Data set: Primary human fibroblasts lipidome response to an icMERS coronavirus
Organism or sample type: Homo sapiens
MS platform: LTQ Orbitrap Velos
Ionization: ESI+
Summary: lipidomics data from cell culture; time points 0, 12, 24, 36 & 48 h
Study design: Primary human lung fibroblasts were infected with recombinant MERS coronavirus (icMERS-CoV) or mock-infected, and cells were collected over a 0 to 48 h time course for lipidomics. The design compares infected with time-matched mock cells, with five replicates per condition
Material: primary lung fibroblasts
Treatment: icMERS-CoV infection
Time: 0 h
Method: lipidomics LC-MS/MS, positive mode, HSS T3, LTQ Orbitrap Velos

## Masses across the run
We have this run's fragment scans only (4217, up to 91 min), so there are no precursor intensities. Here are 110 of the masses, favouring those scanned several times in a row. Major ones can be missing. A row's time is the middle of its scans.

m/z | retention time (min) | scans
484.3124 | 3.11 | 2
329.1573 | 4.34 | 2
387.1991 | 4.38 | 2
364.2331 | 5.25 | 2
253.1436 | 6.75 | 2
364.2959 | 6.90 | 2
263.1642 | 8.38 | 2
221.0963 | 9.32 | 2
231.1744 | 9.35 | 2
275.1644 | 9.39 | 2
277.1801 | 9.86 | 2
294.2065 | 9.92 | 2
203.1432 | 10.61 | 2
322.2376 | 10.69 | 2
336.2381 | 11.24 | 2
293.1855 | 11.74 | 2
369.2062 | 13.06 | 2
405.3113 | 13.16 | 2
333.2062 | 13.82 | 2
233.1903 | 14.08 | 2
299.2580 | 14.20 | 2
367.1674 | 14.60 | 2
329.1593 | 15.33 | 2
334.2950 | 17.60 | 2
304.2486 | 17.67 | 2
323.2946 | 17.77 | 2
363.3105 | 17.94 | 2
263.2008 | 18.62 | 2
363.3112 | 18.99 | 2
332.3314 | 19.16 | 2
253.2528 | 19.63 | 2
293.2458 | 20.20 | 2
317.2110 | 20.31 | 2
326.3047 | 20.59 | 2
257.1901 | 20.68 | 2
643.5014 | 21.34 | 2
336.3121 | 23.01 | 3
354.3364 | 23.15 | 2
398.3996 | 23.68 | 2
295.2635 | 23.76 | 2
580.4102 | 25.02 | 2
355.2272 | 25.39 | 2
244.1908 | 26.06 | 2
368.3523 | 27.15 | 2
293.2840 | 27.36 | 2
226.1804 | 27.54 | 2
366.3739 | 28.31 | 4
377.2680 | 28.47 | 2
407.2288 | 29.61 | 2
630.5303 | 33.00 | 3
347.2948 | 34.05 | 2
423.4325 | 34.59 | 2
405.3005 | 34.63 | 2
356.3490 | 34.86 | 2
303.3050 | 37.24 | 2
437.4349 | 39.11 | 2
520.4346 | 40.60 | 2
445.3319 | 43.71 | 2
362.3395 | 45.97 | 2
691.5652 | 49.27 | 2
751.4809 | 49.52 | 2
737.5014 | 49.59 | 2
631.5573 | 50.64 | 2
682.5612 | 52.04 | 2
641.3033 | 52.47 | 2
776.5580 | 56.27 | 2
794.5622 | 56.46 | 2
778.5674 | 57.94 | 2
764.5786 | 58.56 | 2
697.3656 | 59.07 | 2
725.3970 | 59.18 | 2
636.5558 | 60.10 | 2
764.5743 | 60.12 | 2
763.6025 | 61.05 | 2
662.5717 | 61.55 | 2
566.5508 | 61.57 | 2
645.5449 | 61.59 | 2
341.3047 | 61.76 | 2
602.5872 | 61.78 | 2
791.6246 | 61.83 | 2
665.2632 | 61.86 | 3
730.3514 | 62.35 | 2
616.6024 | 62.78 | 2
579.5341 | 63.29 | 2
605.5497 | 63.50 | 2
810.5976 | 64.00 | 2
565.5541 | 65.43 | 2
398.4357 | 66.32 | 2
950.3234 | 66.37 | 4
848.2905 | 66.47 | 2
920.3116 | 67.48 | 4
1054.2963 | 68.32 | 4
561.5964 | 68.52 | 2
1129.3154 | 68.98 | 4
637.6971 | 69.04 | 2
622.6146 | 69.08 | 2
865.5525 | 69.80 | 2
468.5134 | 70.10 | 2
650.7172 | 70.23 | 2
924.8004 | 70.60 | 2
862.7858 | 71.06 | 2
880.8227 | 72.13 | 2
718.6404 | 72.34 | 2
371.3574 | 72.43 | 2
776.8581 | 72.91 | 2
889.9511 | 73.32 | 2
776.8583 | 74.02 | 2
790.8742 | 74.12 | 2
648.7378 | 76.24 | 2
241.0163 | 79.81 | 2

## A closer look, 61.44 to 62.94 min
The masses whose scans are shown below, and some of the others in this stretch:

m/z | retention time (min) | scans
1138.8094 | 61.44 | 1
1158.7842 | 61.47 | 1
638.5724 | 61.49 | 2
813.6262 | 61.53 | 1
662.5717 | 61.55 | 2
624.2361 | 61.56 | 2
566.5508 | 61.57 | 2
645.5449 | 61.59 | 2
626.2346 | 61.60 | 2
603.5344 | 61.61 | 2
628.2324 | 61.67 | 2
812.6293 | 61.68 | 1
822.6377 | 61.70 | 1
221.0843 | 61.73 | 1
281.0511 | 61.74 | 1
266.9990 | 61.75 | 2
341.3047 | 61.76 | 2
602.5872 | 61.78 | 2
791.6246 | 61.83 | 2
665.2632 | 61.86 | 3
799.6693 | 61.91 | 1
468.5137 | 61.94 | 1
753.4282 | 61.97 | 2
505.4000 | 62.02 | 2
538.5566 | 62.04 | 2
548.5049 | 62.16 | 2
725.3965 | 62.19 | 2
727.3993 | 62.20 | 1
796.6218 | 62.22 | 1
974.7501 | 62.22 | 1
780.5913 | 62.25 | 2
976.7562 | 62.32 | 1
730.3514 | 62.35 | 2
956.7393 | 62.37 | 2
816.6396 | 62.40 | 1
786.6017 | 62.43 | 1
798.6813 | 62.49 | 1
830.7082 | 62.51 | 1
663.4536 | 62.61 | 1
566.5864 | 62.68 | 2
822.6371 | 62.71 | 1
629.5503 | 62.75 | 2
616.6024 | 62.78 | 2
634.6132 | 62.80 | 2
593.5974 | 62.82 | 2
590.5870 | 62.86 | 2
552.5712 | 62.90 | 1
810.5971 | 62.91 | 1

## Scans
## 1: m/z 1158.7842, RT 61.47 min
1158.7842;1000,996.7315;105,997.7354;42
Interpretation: [M+Na]+ of C60H113NO18; a weak lead is CCCCCCCCCCCCCC=CC(O)C(COC1OC(CO)C(O)C(OC2OC(CO)C(O)C(O)C2O)C1OC1OC(CO)C(O)C(O)C1O)NC(=O)CCCCCCCCCCCCCCCCCCCCCCC or something close to it. Confidence 0.52.
Peak assignments:
  996.7315 C54H103NNaO13+
  1158.7842 precursor
Candidates for C60H113NO18 [M+Na]+, with the chance of each:
  CCCCCCCCCCCCCC=CC(O)C(COC1OC(CO)C(O)C(OC2OC(CO)C(O)C(O)C2O)C1OC1OC(CO)C(O)C(O)C1O)NC(=O)CCCCCCCCCCCCCCCCCCCCCCC, p=0.33
  CCCCCCCCCCCCCC=CC(O)C(COC1OC(COC2OC(CO)C(OC3OC(CO)C(O)C(O)C3O)C(O)C2O)C(O)C(O)C1O)NC(=O)CCCCCCCCCCCCCCCCCCCCCCC, p=0.09
  CCCCCCCCCCCCCC=CC(O)C(COC1OC(CO)C(OC2OC(CO)C(OC3OC(CO)C(O)C(O)C3O)C(O)C2O)C(O)C1O)NC(=O)CCCCCCCCCCCCCCCCCCCCCCC, p=0.07
  iGb3Cer d18:1/24:0, CCCCCCCCCCCCCC=CC(O)C(COC1OC(CO)C(OC2OC(CO)C(O)C(OC3OC(CO)C(O)C(O)C3O)C2O)C(O)C1O)NC(=O)CCCCCCCCCCCCCCCCCCCCCCC, p=0.05
  other, p=0.46

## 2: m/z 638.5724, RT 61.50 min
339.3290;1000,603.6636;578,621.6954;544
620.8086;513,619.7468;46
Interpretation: Tentative composition C39H76NO5+. This scan alone may not settle the call. Some main peaks are unassigned, so the spectrum may be mixed.

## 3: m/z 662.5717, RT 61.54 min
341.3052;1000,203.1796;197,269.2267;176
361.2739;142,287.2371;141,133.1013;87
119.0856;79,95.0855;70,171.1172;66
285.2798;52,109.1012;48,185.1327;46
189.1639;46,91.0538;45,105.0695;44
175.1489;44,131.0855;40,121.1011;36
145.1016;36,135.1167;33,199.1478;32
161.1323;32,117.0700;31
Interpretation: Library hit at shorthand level: DG 18:0_20:4 | C41H72O5 | [M+NH4]+.
Peak assignments:
  91.0538 C7H7+
  95.0855 C7H11+
  105.0695 C8H9+
  109.1012 C8H13+
  117.0700 C9H9+
  119.0856 C9H11+
  121.1011 C9H13+
  131.0855 C10H11+
  133.1013 C10H13+
  135.1167 C10H15+
  145.1016 C11H13+
  161.1323 C12H17+
  171.1172 C13H15+
  175.1489 C13H19+
  185.1327 C14H17+
  189.1639 C14H21+
  199.1478 C15H19+
  203.1796 C15H23+
  269.2267 C20H29+
  285.2798 C18H37O2+
  287.2371 C20H31O+
  341.3052 C21H41O3+
  361.2739 C23H37O3+

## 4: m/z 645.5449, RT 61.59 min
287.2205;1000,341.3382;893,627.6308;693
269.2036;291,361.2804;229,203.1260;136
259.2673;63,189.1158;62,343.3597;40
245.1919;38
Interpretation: Comes out with scan 3, and together they fit one molecule, C41H72O5, as [M+NH4]+ there and [M+H]+ here. The ion is then C41H73O5+.

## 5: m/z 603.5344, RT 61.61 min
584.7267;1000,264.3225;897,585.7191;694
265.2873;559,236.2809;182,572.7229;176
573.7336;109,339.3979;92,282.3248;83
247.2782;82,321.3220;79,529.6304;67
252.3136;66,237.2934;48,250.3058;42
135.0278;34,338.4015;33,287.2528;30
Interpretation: Tentative composition C39H71O4+. Some main peaks are unassigned, so the spectrum may be mixed.

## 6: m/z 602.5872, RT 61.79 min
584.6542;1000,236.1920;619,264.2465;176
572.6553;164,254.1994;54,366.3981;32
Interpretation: Tentative composition C40H76NO2+. This scan alone may not settle the call. Some main peaks are unassigned, so the spectrum may be mixed.

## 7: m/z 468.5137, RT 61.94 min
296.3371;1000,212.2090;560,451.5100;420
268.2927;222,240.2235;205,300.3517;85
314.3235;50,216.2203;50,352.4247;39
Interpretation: Tentative composition C31H66NO+. This scan alone may not settle the call. Some main peaks are unassigned, so the spectrum may be mixed.

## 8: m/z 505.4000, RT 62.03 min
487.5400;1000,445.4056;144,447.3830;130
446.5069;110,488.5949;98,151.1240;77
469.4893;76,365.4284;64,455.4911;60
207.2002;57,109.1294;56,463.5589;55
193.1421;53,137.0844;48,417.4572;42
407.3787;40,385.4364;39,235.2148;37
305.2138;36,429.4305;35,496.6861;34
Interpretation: Tentative composition C30H53N2O4+. This scan alone may not settle the call. Some main peaks are unassigned, so the spectrum may be mixed.

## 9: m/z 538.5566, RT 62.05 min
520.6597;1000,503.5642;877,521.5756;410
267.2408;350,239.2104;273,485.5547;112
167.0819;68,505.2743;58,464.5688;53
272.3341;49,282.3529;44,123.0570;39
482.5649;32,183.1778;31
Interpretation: Ion formula C35H72NO2+; adduct and structure open. This scan alone may not settle the call. Some main peaks are unassigned, so the spectrum may be mixed.

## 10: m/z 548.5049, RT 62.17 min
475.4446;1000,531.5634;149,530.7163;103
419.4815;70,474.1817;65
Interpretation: Tentative composition C35H66NO3+. This scan alone may not settle the call. Some main peaks are unassigned, so the spectrum may be mixed.

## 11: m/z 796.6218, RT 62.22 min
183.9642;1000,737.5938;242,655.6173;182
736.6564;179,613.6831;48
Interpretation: Ion C46H87NO7P+, likely [M+H-H2O]+ of C46H88NO8P; structure open. Confidence 0.74.
Peak assignments:
  183.9642 C2H3NO7P+
  655.6173 C41H84O3P+

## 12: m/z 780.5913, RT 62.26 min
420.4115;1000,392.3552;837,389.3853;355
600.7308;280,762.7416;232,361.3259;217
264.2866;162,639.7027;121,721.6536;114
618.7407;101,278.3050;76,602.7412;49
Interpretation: Tentative composition C45H83NO7P+. Some main peaks are unassigned, so the spectrum may be mixed.

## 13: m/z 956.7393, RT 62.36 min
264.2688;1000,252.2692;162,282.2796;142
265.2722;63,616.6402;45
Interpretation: Tentatively the lipid Hex2Cer 42:1;O2 (C54H103NO13, [M+H-H2O]+). Confidence 0.67.
Peak assignments:
  252.2692 C17H34N+
  264.2688 C18H34N+
  282.2796 C18H36NO+
  616.6402 C42H82NO+

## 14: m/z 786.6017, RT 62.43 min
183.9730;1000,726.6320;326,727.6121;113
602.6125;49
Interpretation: Tentative composition C44H85NO8P+. Some main peaks are unassigned, so the spectrum may be mixed.

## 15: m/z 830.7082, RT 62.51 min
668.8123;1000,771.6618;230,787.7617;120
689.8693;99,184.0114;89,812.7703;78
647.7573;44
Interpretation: Tentative composition C48H96NO9+. This scan alone may not settle the call. Some main peaks are unassigned, so the spectrum may be mixed.

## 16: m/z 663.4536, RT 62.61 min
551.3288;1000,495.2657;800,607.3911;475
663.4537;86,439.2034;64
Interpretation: [M+H]+ of C42H63O4P, probably Tris(2,4-di-tert-butylphenyl)phosphate, CC(C)(C)c1ccc(OP(=O)(Oc2ccc(C(C)(C)C)cc2C(C)(C)C)Oc2ccc(C(C)(C)C)cc2C(C)(C)C)c(C(C)(C)C)c1. Confidence 0.80.
Peak assignments:
  439.2034 C26H32O4P+
  495.2657 C30H40O4P+
  551.3288 C34H48O4P+
  607.3911 C38H56O4P+
  663.4537 precursor
Candidates for C42H63O4P [M+H]+, with the chance of each:
  Tris(2,4-di-tert-butylphenyl)phosphate, CC(C)(C)c1ccc(OP(=O)(Oc2ccc(C(C)(C)C)cc2C(C)(C)C)Oc2ccc(C(C)(C)C)cc2C(C)(C)C)c(C(C)(C)C)c1, p=0.80
  tris(3,5-ditert-butylphenyl) phosphate, CC(C)(C)c1cc(OP(=O)(Oc2cc(C(C)(C)C)cc(C(C)(C)C)c2)Oc2cc(C(C)(C)C)cc(C(C)(C)C)c2)cc(C(C)(C)C)c1, p=0.04
  other, p=0.16

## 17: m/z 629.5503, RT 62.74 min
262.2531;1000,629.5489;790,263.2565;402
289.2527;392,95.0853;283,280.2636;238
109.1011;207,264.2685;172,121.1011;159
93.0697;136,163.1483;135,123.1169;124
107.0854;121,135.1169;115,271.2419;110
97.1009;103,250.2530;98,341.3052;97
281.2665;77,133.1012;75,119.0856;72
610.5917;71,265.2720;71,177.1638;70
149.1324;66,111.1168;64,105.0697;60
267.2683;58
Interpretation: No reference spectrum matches. Formula: undetermined. Low-mass fragments fit 163.1483 C12H19+, 149.1324 C11H17+, 135.1169 C10H15+, 133.1012 C10H13+, 123.1169 C9H15+, 121.1011 C9H13+, 119.0856 C9H11+, 111.1168 C8H15+, 109.1011 C8H13+, 107.0854 C8H11+, 105.0697 C8H9+, 97.1009 C7H13+, 95.0853 C7H11+, 93.0697 C7H9+.

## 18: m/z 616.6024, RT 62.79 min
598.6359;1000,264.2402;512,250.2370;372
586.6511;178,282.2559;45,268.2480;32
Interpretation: Ion formula C41H78NO2+; adduct and structure open. This scan alone may not settle the call. Some main peaks are unassigned, so the spectrum may be mixed.

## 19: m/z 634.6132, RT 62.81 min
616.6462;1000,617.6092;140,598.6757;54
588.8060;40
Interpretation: Ion formula C41H80NO3+; adduct and structure open. This scan alone may not settle the call. Some main peaks are unassigned, so the spectrum may be mixed.

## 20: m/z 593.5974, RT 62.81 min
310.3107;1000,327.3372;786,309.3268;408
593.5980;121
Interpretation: [M+H]+ of C38H76N2O2; probably CCCCCCCCCCCCCCCCCC(=O)NCCNC(=O)CCCCCCCCCCCCCCCCC or a near isomer. Confidence 0.74.
Peak assignments:
  309.3268 C20H41N2+
  310.3107 C20H40NO+
  327.3372 C20H43N2O+
  593.5980 precursor

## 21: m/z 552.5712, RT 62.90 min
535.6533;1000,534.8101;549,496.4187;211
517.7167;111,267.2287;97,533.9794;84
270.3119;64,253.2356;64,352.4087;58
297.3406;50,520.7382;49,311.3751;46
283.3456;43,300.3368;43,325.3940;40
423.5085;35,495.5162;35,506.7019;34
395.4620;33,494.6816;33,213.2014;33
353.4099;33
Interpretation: Tentative composition C36H74NO2+. Some main peaks are unassigned, so the spectrum may be mixed.

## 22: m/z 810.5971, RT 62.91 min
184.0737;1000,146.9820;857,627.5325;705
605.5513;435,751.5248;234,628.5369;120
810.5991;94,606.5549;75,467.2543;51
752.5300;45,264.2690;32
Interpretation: Tentative composition C44H86NNaO8P+. This scan alone may not settle the call. Confidence 0.89.
Peak assignments:
  146.9820 C2H5NaO4P+
  467.2543 C23H41NaO6P+
  605.5513 C39H73O4+
  751.5248 C41H77NaO8P+
  810.5991 precursor

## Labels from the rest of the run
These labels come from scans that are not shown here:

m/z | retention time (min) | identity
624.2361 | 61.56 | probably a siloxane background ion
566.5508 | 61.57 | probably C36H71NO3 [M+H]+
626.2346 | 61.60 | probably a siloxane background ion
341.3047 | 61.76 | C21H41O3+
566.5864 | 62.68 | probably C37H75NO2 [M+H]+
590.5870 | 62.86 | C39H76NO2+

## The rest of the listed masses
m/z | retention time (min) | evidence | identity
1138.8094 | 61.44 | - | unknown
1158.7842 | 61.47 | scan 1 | tentatively CCCCCCCCCCCCCC=CC(O)C(COC1OC(CO)C(O)C(OC2OC(CO)C(O)C(O)C2O)C1OC1OC(CO)C(O)C(O)C1O)NC(=O)CCCCCCCCCCCCCCCCCCCCCCC or an isomer, C60H113NO18 [M+Na]+
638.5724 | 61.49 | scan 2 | tentatively C39H76NO5+ (the spectrum may be mixed)
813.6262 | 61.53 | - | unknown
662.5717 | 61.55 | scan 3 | putatively DG 18:0_20:4, C41H72O5 [M+NH4]+
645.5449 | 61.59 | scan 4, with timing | probably [M+H]+ of the molecule that gives 662.5717 (putatively DG 18:0_20:4)
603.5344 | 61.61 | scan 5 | tentatively C39H71O4+ (the spectrum may be mixed)
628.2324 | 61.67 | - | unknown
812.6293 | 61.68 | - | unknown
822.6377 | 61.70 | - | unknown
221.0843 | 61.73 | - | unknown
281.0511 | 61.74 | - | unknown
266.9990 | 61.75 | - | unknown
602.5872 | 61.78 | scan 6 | tentatively C40H76NO2+ (the spectrum may be mixed)
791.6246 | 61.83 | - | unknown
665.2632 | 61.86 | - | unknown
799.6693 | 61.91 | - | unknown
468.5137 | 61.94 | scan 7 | tentatively C31H66NO+ (the spectrum may be mixed)
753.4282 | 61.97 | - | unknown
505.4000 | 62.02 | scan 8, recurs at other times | tentatively C30H53N2O4+ (the spectrum may be mixed) (perhaps background, or a peak's tail)
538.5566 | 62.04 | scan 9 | probably C35H72NO2+ (the spectrum may be mixed)
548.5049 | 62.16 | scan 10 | tentatively C35H66NO3+ (the spectrum may be mixed)
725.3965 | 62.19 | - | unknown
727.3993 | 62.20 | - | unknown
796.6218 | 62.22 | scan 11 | probably C46H88NO8P [M+H-H2O]+
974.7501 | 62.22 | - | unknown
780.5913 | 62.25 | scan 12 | tentatively C45H83NO7P+ (the spectrum may be mixed)
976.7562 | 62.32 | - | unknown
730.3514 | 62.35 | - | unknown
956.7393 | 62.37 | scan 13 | tentatively Hex2Cer 42:1;O2, C54H103NO13 [M+H-H2O]+
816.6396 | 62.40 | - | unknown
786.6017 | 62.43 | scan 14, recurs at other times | tentatively C44H85NO8P+ (the spectrum may be mixed) (perhaps background, or a peak's tail)
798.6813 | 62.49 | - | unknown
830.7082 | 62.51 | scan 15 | tentatively C48H96NO9+ (the spectrum may be mixed)
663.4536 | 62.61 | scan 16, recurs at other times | likely Tris(2,4-di-tert-butylphenyl)phosphate, C42H63O4P [M+H]+, usually a lab contaminant (perhaps background, or a peak's tail)
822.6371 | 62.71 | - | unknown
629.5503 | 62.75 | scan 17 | unknown
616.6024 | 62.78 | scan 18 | probably C41H78NO2+ (the spectrum may be mixed)
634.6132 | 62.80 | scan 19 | probably C41H80NO3+ (the spectrum may be mixed)
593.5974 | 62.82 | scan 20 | likely CCCCCCCCCCCCCCCCCC(=O)NCCNC(=O)CCCCCCCCCCCCCCCCC or an isomer, C38H76N2O2 [M+H]+, usually a lab contaminant
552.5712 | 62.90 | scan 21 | tentatively C36H74NO2+ (the spectrum may be mixed)
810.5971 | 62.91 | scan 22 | tentatively C44H86NNaO8P+

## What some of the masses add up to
- At 61.55 min, 2 masses probably come from one molecule, putatively DG 18:0_20:4 (C41H72O5): 662.5717 [M+NH4]+ and 645.5449 [M+H]+.